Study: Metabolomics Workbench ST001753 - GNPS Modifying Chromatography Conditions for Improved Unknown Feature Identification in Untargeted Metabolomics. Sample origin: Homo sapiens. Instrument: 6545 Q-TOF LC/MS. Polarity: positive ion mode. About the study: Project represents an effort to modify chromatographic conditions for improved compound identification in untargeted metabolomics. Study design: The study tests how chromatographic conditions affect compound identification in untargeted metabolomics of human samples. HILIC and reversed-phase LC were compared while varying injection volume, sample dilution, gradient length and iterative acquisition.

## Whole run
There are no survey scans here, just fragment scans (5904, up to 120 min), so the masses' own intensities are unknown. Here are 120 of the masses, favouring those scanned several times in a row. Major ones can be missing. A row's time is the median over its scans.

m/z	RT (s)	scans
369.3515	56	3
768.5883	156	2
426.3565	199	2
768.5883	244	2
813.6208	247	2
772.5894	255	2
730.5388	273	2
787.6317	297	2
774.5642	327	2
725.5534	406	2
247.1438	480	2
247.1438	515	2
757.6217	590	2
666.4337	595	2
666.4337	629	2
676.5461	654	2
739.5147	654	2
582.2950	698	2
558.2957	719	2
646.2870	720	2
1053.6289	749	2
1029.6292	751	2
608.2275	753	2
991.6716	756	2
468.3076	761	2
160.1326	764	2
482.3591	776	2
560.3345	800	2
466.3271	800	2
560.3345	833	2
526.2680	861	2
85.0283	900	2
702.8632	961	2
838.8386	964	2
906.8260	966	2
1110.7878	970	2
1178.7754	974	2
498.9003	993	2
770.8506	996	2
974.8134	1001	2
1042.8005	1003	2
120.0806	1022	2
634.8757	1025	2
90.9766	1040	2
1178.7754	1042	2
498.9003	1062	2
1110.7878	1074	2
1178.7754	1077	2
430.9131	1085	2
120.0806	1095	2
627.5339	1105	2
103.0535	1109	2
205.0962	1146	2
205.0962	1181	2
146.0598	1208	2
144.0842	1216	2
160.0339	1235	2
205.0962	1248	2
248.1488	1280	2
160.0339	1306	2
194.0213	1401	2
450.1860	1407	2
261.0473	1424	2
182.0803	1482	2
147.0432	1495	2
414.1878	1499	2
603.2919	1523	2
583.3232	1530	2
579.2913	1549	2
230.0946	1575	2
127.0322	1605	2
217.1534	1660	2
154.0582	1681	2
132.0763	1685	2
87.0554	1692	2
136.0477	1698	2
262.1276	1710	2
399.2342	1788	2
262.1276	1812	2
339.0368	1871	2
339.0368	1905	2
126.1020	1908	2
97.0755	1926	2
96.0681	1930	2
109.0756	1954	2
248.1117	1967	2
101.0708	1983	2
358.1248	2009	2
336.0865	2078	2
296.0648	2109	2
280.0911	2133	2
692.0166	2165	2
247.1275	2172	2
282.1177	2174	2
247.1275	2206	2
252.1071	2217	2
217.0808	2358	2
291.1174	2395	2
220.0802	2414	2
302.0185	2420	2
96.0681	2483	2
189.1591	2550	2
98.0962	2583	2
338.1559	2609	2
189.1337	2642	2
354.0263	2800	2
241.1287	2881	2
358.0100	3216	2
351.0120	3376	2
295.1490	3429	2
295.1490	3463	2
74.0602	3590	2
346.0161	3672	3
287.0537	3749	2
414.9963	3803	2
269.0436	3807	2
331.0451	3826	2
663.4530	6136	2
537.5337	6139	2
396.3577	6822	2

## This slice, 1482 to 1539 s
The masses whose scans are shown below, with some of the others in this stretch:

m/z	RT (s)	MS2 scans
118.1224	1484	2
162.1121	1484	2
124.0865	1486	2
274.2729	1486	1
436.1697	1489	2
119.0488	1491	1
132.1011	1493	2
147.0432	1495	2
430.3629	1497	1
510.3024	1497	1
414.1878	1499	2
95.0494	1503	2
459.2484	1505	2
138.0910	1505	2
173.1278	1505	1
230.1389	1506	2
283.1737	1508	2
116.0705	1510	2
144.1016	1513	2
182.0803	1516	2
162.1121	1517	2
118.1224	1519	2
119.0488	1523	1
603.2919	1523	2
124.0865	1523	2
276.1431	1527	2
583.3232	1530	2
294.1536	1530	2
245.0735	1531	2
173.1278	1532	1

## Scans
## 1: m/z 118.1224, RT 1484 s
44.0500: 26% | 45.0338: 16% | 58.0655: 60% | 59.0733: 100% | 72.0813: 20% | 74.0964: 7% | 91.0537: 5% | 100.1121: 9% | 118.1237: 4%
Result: Likely N,N-Diethylethanolamine, CCN(CC)CCO (C6H15NO, [M+H]+). Likely class: Organonitrogen compounds.
Candidates for C6H15NO [M+H]+, with the chance of each: N,N-Diethylethanolamine, CCN(CC)CCO (0.80) | not listed (0.20)
Annotated peaks: 118.1237 = C6H16NO+ precursor | 100.1121 = C6H14N+ | 74.0964 = C4H12N+ | 72.0813 = C4H10N+ | 58.0655 = C3H8N+ | 45.0338 = C2H5O+ | 44.0500 = C2H6N+

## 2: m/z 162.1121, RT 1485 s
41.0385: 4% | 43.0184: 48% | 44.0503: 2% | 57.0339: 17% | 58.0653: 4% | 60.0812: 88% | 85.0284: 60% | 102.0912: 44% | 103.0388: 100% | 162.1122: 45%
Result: The ion is C7H16NO3+.
Annotated peaks: 162.1122 = C7H16NO3+ precursor | 103.0388 = C4H7O3+ | 102.0912 = C5H12NO+ | 85.0284 = C4H5O2+ | 60.0812 = C3H10N+ | 58.0653 = C3H8N+ | 57.0339 = C3H5O+ | 43.0184 = C2H3O+ | 41.0385 = C3H5+

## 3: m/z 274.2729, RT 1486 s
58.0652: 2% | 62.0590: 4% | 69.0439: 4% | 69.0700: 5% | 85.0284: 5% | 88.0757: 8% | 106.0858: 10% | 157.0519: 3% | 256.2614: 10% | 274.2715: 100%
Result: Likely formula C16H35NO2 ([M+H]+, ion C16H36NO2+).
Candidates, with the chance of each: Lauryldiethanolamine, CCCCCCCCCCCCN(CCO)CCO as [M+H]+ (0.23) | Palmitic acid, CCCCCCCCCCCCCCCC(=O)O as [M+NH4]+ (0.11) | not listed (0.66)
Annotated peaks: 274.2715 = C16H36NO2+ precursor | 256.2614 = C16H34NO+ | 106.0858 = C4H12NO2+ | 88.0757 = C4H10NO+ | 69.0700 = C5H9+ | 62.0590 = C2H8NO+ | 58.0652 = C3H8N+

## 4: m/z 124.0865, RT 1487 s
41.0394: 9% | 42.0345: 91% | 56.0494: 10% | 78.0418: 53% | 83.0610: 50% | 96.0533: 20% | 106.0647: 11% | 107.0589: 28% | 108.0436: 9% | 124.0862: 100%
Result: The ion is C6H10N3+. This scan alone may not settle the call.
Annotated peaks: 124.0862 = C6H10N3+ precursor | 83.0610 = C4H7N2+ | 56.0494 = C3H6N+ | 42.0345 = C2H4N+ | 41.0394 = C3H5+

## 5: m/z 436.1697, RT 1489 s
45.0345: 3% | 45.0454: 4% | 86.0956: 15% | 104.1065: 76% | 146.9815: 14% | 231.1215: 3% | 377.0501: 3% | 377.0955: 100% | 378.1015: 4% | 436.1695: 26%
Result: A weak lead: LPC 8:1;O2, C16H32NO9P, [M+Na]+.
Annotated peaks: 436.1695 = C16H32NNaO9P+ precursor | 377.0955 = C13H23NaO9P+ | 146.9815 = C2H5NaO4P+ | 104.1065 = C5H14NO+ | 86.0956 = C5H12N+

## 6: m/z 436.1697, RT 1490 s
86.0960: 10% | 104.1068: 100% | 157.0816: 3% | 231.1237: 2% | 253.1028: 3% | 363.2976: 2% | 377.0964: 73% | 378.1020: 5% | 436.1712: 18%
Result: A weak lead: LPC 8:1;O2, C16H32NO9P, [M+Na]+.
Annotated peaks: 436.1712 = C16H32NNaO9P+ precursor | 377.0964 = C13H23NaO9P+ | 104.1068 = C5H14NO+ | 86.0960 = C5H12N+

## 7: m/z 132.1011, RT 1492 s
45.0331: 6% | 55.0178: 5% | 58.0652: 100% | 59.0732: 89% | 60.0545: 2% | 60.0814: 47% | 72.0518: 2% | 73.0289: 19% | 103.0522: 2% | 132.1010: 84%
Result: The ion is C6H14NO2+. Likely class: Organonitrogen compounds.
Candidates for C6H13NO2 [M+H]+, with the chance of each: Beta-alanine betaine, C[N+](C)(C)CCC(=O)[O-] (0.45) | not listed (0.55)
Annotated peaks: 132.1010 = C6H14NO2+ precursor | 73.0289 = C3H5O2+ | 60.0814 = C3H10N+ | 58.0652 = C3H8N+ | 55.0178 = C3H3O+ | 45.0331 = C2H5O+

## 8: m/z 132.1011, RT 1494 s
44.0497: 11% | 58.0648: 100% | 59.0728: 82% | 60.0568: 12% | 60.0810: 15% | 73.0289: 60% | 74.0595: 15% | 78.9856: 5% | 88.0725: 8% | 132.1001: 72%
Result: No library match. Tentative formulas, best first: C6H14NO2+, score 0.62. If C6H14NO2+: assigned ions: 74.0595 C3H8NO+, 73.0289 C3H5O2+, 60.0810 C3H10N+, 58.0648 C3H8N+, 44.0497 C2H6N+. Losses from the precursor: C3H9N to 73.0289.

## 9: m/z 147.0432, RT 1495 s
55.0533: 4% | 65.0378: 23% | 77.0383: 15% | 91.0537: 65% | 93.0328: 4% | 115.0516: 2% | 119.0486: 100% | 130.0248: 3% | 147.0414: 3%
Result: The ion is C9H7O2+.
Annotated peaks: 119.0486 = C8H7O+ | 93.0328 = C6H5O+ | 91.0537 = C7H7+ | 77.0383 = C6H5+ | 65.0378 = C5H5+

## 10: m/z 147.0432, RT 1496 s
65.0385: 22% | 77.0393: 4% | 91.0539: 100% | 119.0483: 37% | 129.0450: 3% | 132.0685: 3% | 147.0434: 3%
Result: The ion is C9H7O2+.
Annotated peaks: 147.0434 = C9H7O2+ precursor | 119.0483 = C8H7O+ | 91.0539 = C7H7+ | 65.0385 = C5H5+

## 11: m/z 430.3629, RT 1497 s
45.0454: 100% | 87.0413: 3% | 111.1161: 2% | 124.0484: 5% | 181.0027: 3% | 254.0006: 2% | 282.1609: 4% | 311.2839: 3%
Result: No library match. Tentative formulas, best first: C23H48N3O4+, score 0.20.

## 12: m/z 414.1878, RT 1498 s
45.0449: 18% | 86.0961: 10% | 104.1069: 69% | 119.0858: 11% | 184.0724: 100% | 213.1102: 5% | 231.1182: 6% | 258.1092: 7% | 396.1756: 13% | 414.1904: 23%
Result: A weak lead: LPC 8:1;O2, C16H32NO9P, [M+H]+.
Annotated peaks: 414.1904 = C16H33NO9P+ precursor | 396.1756 = C16H31NO8P+ | 258.1092 = C8H21NO6P+ | 184.0724 = C5H15NO4P+ | 119.0858 = C9H11+ | 104.1069 = C5H14NO+ | 86.0961 = C5H12N+

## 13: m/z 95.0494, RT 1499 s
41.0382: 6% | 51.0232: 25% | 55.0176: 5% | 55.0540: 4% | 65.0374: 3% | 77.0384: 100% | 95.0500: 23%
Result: Likely formula C6H6O ([M+H]+, ion C6H7O+). This scan alone may not settle the call.
Candidates for C6H6O [M+H]+, with the chance of each: Phenol, Oc1ccccc1 (0.45) | not listed (0.55)
Annotated peaks: 95.0500 = C6H7O+ precursor | 77.0384 = C6H5+ | 55.0176 = C3H3O+ | 51.0232 = C4H3+ | 41.0382 = C3H5+

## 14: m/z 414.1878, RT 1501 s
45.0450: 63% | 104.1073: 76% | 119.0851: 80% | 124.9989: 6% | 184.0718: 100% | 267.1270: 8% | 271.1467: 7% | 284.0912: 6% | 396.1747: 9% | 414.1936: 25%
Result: A weak lead: LPC 8:1;O2, C16H32NO9P, [M+H]+.
Annotated peaks: 396.1747 = C16H31NO8P+ | 284.0912 = C9H19NO7P+ | 271.1467 = C14H24O3P+ | 184.0718 = C5H15NO4P+ | 124.9989 = C2H6O4P+ | 119.0851 = C9H11+ | 104.1073 = C5H14NO+

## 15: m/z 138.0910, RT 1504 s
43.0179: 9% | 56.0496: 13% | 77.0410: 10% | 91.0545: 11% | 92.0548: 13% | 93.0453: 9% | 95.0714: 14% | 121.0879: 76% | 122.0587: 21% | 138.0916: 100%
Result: The ion is C8H12NO+.
Candidates, with the chance of each: 2,4,6-Trimethylpyridine 1-oxide, Cc1cc(C)[n+]([O-])c(C)c1 as [M+H]+ (0.17) | 1-hydroxy-3,4,5-trimethylpyridin-1-ium, Cc1c[n+](O)cc(C)c1C as [M]+ (0.09) | 1-hydroxy-2,3,4-trimethylpyridin-1-ium, Cc1cc[n+](O)c(C)c1C as [M]+ (0.09) | 1-hydroxy-2,3,6-trimethylpyridin-1-ium, Cc1ccc(C)[n+](O)c1C as [M]+ (0.08) | 2,4,5-trimethyl-1-oxidopyridin-1-ium, Cc1cc(C)[n+]([O-])cc1C as [M+H]+ (0.04) | not listed (0.53)
Annotated peaks: 138.0916 = C8H12NO+ precursor | 122.0587 = C7H8NO+ | 91.0545 = C7H7+ | 56.0496 = C3H6N+ | 43.0179 = C2H3O+

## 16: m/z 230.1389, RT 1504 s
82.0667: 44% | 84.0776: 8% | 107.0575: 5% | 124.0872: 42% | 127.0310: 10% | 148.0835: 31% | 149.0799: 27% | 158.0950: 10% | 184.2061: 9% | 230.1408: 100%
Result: The ion is C12H16N5+. This scan alone may not settle the call.

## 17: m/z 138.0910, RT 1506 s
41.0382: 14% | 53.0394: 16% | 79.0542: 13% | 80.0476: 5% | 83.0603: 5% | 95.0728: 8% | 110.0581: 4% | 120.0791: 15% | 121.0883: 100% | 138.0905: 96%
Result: The ion is C8H12NO+.
Candidates, with the chance of each: 2,4,6-Trimethylpyridine 1-oxide, Cc1cc(C)[n+]([O-])c(C)c1 as [M+H]+ (0.09) | 1-hydroxy-2,4,5-trimethylpyridin-1-ium, Cc1cc(C)[n+](O)cc1C as [M]+ (0.05) | 1-hydroxy-3,4,5-trimethylpyridin-1-ium, Cc1c[n+](O)cc(C)c1C as [M]+ (0.05) | not listed (0.81)
Annotated peaks: 138.0905 = C8H12NO+ precursor | 79.0542 = C6H7+ | 53.0394 = C4H5+ | 41.0382 = C3H5+

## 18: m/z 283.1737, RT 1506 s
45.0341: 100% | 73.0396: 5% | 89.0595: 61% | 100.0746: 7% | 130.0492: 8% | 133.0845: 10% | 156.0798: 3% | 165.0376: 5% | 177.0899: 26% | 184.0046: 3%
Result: Tentative composition C12H27O7+. This ion alone may not settle the call.
Annotated peaks: 133.0845 = C6H13O3+ | 89.0595 = C4H9O2+ | 45.0341 = C2H5O+

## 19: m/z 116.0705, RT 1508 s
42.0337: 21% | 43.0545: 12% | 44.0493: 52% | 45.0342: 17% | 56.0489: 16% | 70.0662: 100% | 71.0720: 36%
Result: The ion is C5H10NO2+.
Annotated peaks: 70.0662 = C4H8N+ | 56.0489 = C3H6N+ | 45.0342 = C2H5O+ | 44.0493 = C2H6N+ | 43.0545 = C3H7+ | 42.0337 = C2H4N+

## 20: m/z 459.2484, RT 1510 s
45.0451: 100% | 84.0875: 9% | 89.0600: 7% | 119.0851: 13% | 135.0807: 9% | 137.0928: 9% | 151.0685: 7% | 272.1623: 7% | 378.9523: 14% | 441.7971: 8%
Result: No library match. Formula: undetermined. Low-mass fragments fit 119.0851 C9H11+, 89.0600 C4H9O2+.

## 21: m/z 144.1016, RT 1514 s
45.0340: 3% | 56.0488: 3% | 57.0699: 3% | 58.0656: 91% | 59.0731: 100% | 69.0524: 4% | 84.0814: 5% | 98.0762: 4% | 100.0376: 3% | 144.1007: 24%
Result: The ion is C7H14NO2+.
Candidates for C7H14NO2 [M]+, with the chance of each: trimethyl-(2-oxooxolan-3-yl)azanium, C[N+](C)(C)C1CCOC1=O (0.15) | 4-(trimethylammonio)but-2-enoate, C[N+](C)(C)CC=CC(=O)O (0.07) | not listed (0.78)
Annotated peaks: 144.1007 = C7H14NO2+ precursor | 84.0814 = C5H10N+ | 58.0656 = C3H8N+

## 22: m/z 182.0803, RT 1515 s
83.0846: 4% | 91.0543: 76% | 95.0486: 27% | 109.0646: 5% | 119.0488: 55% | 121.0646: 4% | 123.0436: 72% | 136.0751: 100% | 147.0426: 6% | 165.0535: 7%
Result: [M+H]+, C9H11NO3, NC(Cc1ccc(O)cc1)C(=O)O, Tyrosine [level 2].
Annotated peaks: 165.0535 = C9H9O3+ | 136.0751 = C8H10NO+ tyrosine immonium | 123.0436 = C7H7O2+ | 121.0646 = C8H9O+ | 119.0488 = C8H7O+ | 109.0646 = C7H9O+ from *Cc1ccc(O)cc1 | 95.0486 = C6H7O+ from *c1ccc(O)cc1 | 91.0543 = C7H7+ benzyl/tropylium

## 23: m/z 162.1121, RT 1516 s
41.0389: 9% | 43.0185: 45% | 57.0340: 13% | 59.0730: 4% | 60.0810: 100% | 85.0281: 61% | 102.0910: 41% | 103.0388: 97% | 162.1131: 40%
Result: The ion is C7H16NO3+.
Annotated peaks: 162.1131 = C7H16NO3+ precursor | 103.0388 = C4H7O3+ | 102.0910 = C5H12NO+ | 85.0281 = C4H5O2+ | 60.0810 = C3H10N+ | 57.0340 = C3H5O+ | 43.0185 = C2H3O+ | 41.0389 = C3H5+

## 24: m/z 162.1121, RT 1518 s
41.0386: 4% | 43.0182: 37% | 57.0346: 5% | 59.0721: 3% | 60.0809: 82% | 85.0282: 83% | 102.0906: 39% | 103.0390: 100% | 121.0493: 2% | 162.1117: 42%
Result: The ion is C7H16NO3+. Likely class: Organonitrogen compounds.
Annotated peaks: 162.1117 = C7H16NO3+ precursor | 103.0390 = C4H7O3+ | 102.0906 = C5H12NO+ | 85.0282 = C4H5O2+ | 60.0809 = C3H10N+ | 57.0346 = C3H5O+ | 43.0182 = C2H3O+

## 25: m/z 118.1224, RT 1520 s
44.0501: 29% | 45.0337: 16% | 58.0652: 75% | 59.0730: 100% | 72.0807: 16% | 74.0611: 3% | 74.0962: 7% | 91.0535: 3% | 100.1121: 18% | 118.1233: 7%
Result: Likely N,N-Diethylethanolamine, CCN(CC)CCO (C6H15NO, [M+H]+).
Candidates for C6H15NO [M+H]+, with the chance of each: N,N-Diethylethanolamine, CCN(CC)CCO (0.80) | not listed (0.20)
Annotated peaks: 118.1233 = C6H16NO+ precursor | 100.1121 = C6H14N+ | 74.0962 = C4H12N+ | 72.0807 = C4H10N+ | 58.0652 = C3H8N+ | 45.0337 = C2H5O+ | 44.0501 = C2H6N+

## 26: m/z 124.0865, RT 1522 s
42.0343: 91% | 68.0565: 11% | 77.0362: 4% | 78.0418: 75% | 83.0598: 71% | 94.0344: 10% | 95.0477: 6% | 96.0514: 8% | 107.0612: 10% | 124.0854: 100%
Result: Tentative composition C6H10N3+. This ion alone may not settle the call.
Annotated peaks: 124.0854 = C6H10N3+ precursor | 107.0612 = C6H7N2+ | 83.0598 = C4H7N2+ | 42.0343 = C2H4N+

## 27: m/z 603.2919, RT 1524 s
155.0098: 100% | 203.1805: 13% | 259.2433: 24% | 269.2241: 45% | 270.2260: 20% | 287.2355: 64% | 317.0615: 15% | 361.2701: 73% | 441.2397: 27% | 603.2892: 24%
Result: A weak lead: LPI 20:4, C29H49O12P, [M+H-H2O]+.
Annotated peaks: 603.2892 = C29H48O11P+ precursor | 441.2397 = C23H38O6P+ | 287.2355 = C20H31O+ | 269.2241 = C20H29+ | 259.2433 = C19H31+ | 203.1805 = C15H23+ | 155.0098 = C3H8O5P+

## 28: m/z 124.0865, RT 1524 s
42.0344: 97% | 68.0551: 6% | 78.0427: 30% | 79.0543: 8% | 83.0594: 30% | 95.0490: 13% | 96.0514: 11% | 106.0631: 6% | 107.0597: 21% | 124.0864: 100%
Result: The ion is C6H10N3+.
Annotated peaks: 124.0864 = C6H10N3+ precursor | 107.0597 = C6H7N2+ | 83.0594 = C4H7N2+ | 42.0344 = C2H4N+

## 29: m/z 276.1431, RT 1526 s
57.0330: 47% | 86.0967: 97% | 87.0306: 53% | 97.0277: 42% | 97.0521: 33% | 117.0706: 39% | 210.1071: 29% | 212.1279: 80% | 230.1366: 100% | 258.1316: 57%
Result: Likely formula C12H21NO6 ([M+H]+, ion C12H22NO6+).
Annotated peaks: 258.1316 = C12H20NO5+ | 212.1279 = C11H18NO3+ | 117.0706 = C9H9+ | 97.0277 = C5H5O2+ | 86.0967 = C5H12N+ | 57.0330 = C3H5O+

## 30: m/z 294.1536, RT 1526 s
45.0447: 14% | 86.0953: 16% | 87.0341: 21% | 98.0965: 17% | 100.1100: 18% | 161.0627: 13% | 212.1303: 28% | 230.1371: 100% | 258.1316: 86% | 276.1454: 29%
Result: Likely formula C12H23NO7 ([M+H]+, ion C12H24NO7+).
Candidates for C12H23NO7 [M+H]+, with the chance of each: CC(C)CC(NC(C=O)C(O)C(O)C(O)CO)C(=O)O (0.09) | CC(C)CC(NCC(=O)C(O)C(O)C(O)CO)C(=O)O (0.06) | not listed (0.85)
Annotated peaks: 276.1454 = C12H22NO6+ | 258.1316 = C12H20NO5+ | 230.1371 = C11H20NO4+ | 98.0965 = C6H12N+ | 86.0953 = C5H12N+

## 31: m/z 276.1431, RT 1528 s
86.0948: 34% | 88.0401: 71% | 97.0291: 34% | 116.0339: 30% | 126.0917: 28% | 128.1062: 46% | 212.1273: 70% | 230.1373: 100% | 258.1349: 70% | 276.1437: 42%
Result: Appears at about the same time as scan 30, and the two masses fit one molecule, C12H23NO7, as [M+H]+ there and [M+H-H2O]+ here. The ion is then C12H22NO6+.
Annotated peaks: 276.1437 = C12H22NO6+ precursor | 258.1349 = C12H20NO5+ | 230.1373 = C11H20NO4+ | 212.1273 = C11H18NO3+ | 128.1062 = C7H14NO+ | 126.0917 = C7H12NO+ | 116.0339 = C4H6NO3+ | 97.0291 = C5H5O2+ | 88.0401 = C3H6NO2+

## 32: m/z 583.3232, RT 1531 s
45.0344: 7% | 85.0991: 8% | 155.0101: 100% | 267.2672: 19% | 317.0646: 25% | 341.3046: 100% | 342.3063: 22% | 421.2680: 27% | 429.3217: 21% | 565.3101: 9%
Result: A weak lead: LPI 18:0, C27H53O12P, [M+H-H2O]+.
Annotated peaks: 565.3101 = C27H50O10P+ | 429.3217 = C24H45O6+ | 421.2680 = C21H42O6P+ | 341.3046 = C21H41O3+ | 267.2672 = C18H35O+ | 155.0101 = C3H8O5P+ | 45.0344 = C2H5O+

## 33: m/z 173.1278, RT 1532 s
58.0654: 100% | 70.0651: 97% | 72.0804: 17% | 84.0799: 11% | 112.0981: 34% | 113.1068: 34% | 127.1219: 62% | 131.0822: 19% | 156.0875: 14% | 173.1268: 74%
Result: Likely formula C8H16N2O2 ([M+H]+, ion C8H17N2O2+).
Candidates for C8H16N2O2 [M+H]+, with the chance of each: 2-(3,4-dimethylpiperazin-1-yl)acetic acid, CC1CN(CC(=O)O)CCN1C (0.10) | not listed (0.90)
Annotated peaks: 173.1268 = C8H17N2O2+ precursor | 131.0822 = C5H11N2O2+ | 127.1219 = C7H15N2+ | 113.1068 = C6H13N2+ | 84.0799 = C5H10N+ | 72.0804 = C4H10N+ | 70.0651 = C4H8N+ | 58.0654 = C3H8N+

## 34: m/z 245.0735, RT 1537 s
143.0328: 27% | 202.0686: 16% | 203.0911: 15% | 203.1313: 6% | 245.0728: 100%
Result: Tentative composition C7H14N2NaO6+.
Candidates for C7H14N2O6 [M+Na]+, with the chance of each: Antibiotic SF 1933, NC(=O)NC(C=O)C(O)C(O)C(O)CO (0.47) | not listed (0.53)
Annotated peaks: 245.0728 = C7H14N2NaO6+ precursor | 202.0686 = C6H13NNaO5+ | 143.0328 = C6H7O4+

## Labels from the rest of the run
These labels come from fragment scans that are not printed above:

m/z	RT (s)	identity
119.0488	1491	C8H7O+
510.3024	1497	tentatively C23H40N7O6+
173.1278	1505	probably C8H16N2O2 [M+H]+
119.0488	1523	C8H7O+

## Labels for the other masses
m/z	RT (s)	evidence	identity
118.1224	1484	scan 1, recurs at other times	likely N,N-Diethylethanolamine, C6H15NO [M+H]+, usually a lab contaminant (perhaps background, or a peak's tail)
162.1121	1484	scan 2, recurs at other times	C7H16NO3+ (perhaps background, or a peak's tail)
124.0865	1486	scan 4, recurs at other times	probably C6H10N3+ (perhaps background, or a peak's tail)
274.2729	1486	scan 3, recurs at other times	probably C16H35NO2 [M+H]+ (perhaps background, or a peak's tail)
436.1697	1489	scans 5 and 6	tentatively LPC 8:1;O2, C16H32NO9P [M+Na]+
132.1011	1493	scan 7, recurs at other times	C6H14NO2+ (perhaps background, or a peak's tail)
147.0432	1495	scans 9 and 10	C9H7O2+
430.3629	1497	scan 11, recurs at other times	unlabelled (perhaps background, or a peak's tail)
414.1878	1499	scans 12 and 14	tentatively LPC 8:1;O2, C16H32NO9P [M+H]+
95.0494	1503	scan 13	probably C6H6O [M+H]+
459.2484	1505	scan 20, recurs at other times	unlabelled (perhaps background, or a peak's tail)
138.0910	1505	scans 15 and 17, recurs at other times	C8H12NO+ (perhaps background, or a peak's tail)
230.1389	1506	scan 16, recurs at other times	probably C12H16N5+ (perhaps background, or a peak's tail)
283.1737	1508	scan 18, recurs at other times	tentatively C12H27O7+ (perhaps background, or a peak's tail)
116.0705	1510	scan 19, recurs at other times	C5H10NO2+ (perhaps background, or a peak's tail)
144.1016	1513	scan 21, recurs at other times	C7H14NO2+ (perhaps background, or a peak's tail)
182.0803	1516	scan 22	putatively Tyrosine, C9H11NO3 [M+H]+
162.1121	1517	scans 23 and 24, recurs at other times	C7H16NO3+ (perhaps background, or a peak's tail)
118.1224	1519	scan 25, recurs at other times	likely N,N-Diethylethanolamine, C6H15NO [M+H]+, usually a lab contaminant (perhaps background, or a peak's tail)
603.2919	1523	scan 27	tentatively LPI 20:4, C29H49O12P [M+H-H2O]+
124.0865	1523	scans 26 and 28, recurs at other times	tentatively C6H10N3+ (perhaps background, or a peak's tail)
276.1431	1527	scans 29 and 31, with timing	probably [M+H-H2O]+ of the molecule that gives 294.1536 (C12H23NO7)
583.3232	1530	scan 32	tentatively LPI 18:0, C27H53O12P [M+H-H2O]+
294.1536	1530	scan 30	probably C12H23NO7 [M+H]+
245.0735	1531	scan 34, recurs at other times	tentatively C7H14N2NaO6+ (perhaps background, or a peak's tail)
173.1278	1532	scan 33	probably C8H16N2O2 [M+H]+

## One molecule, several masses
- At 1530 s, 2 masses probably come from one molecule, C12H23NO7: 294.1536 [M+H]+ and 276.1431 [M+H-H2O]+.